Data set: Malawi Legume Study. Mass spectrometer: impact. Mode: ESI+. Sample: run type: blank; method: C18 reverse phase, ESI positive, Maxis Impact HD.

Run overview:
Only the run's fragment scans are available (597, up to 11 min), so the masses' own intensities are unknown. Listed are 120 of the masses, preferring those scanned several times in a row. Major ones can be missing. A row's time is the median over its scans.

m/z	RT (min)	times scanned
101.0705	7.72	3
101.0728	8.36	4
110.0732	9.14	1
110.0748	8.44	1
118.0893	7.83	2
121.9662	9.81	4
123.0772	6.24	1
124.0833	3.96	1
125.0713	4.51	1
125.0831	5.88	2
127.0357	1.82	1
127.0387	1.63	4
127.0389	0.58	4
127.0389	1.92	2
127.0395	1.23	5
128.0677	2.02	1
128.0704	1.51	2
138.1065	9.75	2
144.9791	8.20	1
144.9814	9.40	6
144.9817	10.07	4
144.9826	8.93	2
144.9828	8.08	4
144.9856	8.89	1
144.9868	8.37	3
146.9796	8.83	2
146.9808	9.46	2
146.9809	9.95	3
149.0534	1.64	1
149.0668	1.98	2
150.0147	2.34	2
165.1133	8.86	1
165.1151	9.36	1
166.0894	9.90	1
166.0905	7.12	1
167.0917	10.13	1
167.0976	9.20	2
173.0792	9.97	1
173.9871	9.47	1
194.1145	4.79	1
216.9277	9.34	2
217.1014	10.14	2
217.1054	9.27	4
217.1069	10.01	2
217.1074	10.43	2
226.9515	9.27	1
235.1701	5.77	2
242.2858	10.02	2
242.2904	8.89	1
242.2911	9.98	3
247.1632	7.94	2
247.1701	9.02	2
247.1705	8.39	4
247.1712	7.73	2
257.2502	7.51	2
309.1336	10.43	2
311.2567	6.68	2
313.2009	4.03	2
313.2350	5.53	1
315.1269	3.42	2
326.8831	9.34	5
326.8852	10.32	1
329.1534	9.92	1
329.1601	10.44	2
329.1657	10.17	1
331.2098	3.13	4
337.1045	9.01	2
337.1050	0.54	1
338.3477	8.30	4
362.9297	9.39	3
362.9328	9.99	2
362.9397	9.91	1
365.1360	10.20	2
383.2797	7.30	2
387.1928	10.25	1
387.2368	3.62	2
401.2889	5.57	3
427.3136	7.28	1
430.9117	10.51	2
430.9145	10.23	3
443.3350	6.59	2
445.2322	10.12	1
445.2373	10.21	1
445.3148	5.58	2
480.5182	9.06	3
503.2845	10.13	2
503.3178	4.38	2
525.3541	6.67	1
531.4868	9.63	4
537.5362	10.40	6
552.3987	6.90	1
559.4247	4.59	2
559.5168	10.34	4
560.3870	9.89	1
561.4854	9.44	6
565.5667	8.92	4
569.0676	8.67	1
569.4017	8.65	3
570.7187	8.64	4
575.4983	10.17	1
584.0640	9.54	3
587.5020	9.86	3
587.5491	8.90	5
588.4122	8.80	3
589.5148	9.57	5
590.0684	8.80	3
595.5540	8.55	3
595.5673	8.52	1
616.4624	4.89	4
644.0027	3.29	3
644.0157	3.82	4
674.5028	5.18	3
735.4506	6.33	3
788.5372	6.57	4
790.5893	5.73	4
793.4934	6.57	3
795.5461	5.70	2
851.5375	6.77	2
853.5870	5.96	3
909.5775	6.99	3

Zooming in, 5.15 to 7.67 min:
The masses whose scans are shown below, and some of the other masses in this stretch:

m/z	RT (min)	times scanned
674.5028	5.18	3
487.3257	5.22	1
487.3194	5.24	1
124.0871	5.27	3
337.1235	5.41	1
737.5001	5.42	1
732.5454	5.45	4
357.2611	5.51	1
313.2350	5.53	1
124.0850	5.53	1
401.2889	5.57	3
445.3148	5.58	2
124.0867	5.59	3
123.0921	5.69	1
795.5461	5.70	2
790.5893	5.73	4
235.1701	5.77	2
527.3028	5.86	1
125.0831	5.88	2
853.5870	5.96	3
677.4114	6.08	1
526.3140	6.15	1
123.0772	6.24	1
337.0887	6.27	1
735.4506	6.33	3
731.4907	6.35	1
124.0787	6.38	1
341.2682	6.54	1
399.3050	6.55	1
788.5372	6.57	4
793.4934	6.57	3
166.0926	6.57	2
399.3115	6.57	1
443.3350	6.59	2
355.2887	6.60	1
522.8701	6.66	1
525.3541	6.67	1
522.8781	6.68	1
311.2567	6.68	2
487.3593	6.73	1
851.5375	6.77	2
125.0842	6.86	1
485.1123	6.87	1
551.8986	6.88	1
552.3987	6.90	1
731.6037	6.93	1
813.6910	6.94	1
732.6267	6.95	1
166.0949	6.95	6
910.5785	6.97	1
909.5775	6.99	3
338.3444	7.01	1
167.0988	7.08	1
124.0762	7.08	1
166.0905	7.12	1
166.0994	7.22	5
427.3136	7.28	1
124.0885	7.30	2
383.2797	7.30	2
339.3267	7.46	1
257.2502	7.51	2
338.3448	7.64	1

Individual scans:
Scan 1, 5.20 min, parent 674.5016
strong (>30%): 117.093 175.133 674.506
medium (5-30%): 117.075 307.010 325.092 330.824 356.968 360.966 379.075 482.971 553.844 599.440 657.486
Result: Tentative composition C33H72NO12+. A better scan would help confirm this. Some main peaks are unassigned, so the spectrum may be mixed.

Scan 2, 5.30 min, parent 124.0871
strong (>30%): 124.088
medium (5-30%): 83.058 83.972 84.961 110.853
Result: Tentative composition C6H10N3+.

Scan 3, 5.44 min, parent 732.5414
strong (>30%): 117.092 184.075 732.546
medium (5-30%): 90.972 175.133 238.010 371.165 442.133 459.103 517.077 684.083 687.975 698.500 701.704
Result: Low-mass fragments fit 117.092 C6H13O2+. Formula candidates: C43H74NO8+ 0.29.

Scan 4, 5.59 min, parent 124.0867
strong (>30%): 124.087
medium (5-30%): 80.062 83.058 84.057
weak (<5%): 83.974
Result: Ion formula C6H10N3+; adduct and structure open.

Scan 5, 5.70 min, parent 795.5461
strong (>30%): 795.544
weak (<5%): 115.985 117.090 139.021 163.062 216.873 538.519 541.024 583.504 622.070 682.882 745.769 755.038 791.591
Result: Tentative composition C39H80NaO14+. Another ion of the same compound would help confirm this.

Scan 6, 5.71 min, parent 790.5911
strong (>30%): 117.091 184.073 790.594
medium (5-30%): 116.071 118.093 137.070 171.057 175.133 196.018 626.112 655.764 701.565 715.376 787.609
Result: Low-mass fragments fit 116.071 C5H10NO2+.

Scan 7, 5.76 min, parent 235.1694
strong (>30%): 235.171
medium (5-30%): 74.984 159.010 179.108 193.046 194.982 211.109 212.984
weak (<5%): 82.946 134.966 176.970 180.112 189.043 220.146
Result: Tentative composition C15H23O2+.

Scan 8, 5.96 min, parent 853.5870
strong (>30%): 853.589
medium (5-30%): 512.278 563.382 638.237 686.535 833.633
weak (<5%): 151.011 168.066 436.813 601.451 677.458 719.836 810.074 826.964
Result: Ion formula C42H86NaO15+; adduct and structure open. Another ion of the same compound would help confirm this.

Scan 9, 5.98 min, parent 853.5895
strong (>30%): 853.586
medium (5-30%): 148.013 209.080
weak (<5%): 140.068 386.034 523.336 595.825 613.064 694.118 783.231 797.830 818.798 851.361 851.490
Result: Tentative composition C42H86NaO15+. Another ion of the same compound would help confirm this.

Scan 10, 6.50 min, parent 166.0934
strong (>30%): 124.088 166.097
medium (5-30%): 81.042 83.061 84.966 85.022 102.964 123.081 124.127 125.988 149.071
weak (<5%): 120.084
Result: Low-mass fragments fit 83.061 C4H7N2+.

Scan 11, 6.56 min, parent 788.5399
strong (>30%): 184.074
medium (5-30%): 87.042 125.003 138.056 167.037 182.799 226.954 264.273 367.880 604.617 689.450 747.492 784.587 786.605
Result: Ion C42H79NO10P+, likely [M+H]+ of C42H78NO10P; structure open. A better scan would help confirm this. Estimated probability 0.72.
Fragment ions: 138.056: C7H8NO2+; 184.074: C5H15NO4P+; 689.450: C40H66O7P+

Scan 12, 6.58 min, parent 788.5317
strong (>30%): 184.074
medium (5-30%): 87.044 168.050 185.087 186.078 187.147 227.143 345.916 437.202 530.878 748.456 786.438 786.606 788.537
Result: Low-mass fragments fit 87.044 C4H7O2+.

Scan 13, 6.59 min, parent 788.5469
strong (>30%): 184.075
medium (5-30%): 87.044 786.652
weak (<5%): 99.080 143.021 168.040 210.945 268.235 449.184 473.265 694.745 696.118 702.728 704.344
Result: Tentative composition C42H79NO10P+. Estimated probability 0.82.
Fragment ions: 87.044: C4H7O2+; 99.080: C6H11O+; 473.265: C24H42O7P+

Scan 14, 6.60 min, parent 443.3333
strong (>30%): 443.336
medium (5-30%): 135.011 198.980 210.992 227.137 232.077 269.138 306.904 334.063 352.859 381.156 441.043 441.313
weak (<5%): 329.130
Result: Tentative composition C23H48NaO6+. Another ion of the same compound would help confirm this.

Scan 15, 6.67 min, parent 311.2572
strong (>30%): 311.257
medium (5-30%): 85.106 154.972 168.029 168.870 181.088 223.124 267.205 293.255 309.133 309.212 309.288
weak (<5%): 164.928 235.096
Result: Tentative composition C19H35O3+. A better scan would help confirm this.

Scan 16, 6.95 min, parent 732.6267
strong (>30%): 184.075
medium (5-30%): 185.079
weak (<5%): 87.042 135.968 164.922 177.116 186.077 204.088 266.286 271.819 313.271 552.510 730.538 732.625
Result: Tentative composition C42H87NO6P+.

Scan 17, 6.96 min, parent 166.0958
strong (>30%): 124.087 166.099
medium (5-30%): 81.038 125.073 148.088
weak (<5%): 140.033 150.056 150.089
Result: Ion C8H12N3O+, likely [M+H]+ of C8H11N3O; structure open. Estimated probability 0.88.
Ranked candidates for C8H11N3O [M+H]+: CC(=O)Nc1ccc(C)c(N)n1 (in silico): 8%; CC(=O)Nc1cc(C)cc(N)n1 (in silico): 4%; CC(=O)Nc1nc(N)ccc1C (in silico): 3%; none of these: 85%
Fragment ions: 124.087: C6H10N3+ loss of C2H2O; 148.088: C8H10N3+ loss of H2O; 166.099: C8H12N3O+ precursor

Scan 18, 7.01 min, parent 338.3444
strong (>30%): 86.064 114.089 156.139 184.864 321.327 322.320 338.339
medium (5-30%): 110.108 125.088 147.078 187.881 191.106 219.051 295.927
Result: Tentative composition C22H44NO+. A better scan would help confirm this.

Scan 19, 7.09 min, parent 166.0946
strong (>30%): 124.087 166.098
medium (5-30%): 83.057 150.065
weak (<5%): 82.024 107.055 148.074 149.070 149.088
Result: Formula candidates: C6H13N3NaO+ 0.12.

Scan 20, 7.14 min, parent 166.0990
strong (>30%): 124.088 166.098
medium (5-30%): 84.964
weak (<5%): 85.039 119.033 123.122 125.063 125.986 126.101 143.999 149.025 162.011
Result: Ion C8H12N3O+, likely [M+H]+ of C8H11N3O; structure open.

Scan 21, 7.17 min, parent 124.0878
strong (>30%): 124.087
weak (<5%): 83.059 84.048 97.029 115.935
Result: Tentative composition C6H10N3+. A better scan would help confirm this. Estimated probability 0.69.
Fragment ions: 83.059: C4H7N2+ loss of C2H3N; 124.087: C6H10N3+ precursor

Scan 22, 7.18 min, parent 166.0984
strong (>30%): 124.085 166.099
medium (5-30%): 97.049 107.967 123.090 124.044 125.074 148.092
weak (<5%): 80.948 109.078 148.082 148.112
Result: Tentative composition C8H12N3O+. A better scan would help confirm this.

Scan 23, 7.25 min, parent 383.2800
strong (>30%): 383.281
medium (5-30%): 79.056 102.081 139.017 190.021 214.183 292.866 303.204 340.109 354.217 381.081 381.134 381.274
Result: Tentative composition C22H39O5+. A better scan would help confirm this.

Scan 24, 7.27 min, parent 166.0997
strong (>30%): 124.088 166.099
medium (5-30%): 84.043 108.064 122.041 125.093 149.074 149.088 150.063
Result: Precursor loses C2H2O to 124.088.

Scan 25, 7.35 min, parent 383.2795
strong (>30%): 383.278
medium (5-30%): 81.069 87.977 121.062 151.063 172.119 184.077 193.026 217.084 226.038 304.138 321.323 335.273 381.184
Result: Tentative composition C22H39O5+. A better scan would help confirm this.

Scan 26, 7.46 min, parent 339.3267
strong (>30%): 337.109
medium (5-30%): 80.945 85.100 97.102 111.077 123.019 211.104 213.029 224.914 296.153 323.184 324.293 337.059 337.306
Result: Tentative composition C22H43O2+. A better scan would help confirm this. Some main peaks are unassigned, so the spectrum may be mixed.

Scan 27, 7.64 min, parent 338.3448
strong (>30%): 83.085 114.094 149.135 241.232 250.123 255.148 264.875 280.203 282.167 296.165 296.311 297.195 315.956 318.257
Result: Tentative composition C22H44NO+. A better scan would help confirm this.

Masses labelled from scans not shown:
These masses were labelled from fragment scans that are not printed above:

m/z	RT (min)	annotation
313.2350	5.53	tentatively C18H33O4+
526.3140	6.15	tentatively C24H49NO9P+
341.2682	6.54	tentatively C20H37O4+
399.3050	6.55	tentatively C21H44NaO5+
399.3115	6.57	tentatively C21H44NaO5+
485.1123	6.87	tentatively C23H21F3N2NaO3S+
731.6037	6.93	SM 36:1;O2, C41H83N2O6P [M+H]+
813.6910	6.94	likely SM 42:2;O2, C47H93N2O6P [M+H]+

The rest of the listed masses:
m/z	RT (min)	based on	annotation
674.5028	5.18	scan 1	tentatively C33H72NO12+ (the spectrum may be mixed)
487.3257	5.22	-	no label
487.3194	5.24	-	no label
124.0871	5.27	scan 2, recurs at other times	tentatively C6H10N3+ (perhaps background, or a peak's tail)
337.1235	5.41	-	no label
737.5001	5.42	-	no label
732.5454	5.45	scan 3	no label
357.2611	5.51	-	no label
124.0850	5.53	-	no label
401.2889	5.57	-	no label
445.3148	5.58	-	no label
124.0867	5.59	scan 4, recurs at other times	probably C6H10N3+ (perhaps background, or a peak's tail)
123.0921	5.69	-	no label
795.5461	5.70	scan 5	tentatively C39H80NaO14+
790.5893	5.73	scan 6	no label
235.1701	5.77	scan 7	tentatively C15H23O2+
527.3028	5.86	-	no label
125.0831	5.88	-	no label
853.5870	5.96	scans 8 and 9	probably C42H86NaO15+
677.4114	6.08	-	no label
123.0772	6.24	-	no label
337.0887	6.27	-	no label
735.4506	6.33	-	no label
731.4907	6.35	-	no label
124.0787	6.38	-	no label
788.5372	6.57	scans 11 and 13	probably C42H78NO10P [M+H]+
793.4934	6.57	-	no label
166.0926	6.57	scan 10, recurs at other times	no label (perhaps background, or a peak's tail)
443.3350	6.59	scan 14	tentatively C23H48NaO6+
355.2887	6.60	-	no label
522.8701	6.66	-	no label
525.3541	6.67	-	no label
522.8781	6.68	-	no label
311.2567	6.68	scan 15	tentatively C19H35O3+
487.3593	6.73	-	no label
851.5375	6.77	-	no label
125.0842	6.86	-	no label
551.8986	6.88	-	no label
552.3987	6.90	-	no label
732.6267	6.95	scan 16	tentatively C42H87NO6P+
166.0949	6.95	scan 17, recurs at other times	probably C8H11N3O [M+H]+ (perhaps background, or a peak's tail)
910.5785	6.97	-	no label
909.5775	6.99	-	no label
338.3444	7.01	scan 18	tentatively C22H44NO+
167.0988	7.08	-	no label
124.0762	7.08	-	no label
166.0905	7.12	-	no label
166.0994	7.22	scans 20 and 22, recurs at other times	probably C8H11N3O [M+H]+ (perhaps background, or a peak's tail)
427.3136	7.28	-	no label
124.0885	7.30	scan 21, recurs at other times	tentatively C6H10N3+ (perhaps background, or a peak's tail)
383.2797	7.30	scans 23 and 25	tentatively C22H39O5+
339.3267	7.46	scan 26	tentatively C22H43O2+ (the spectrum may be mixed)
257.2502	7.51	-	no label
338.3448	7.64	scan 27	tentatively C22H44NO+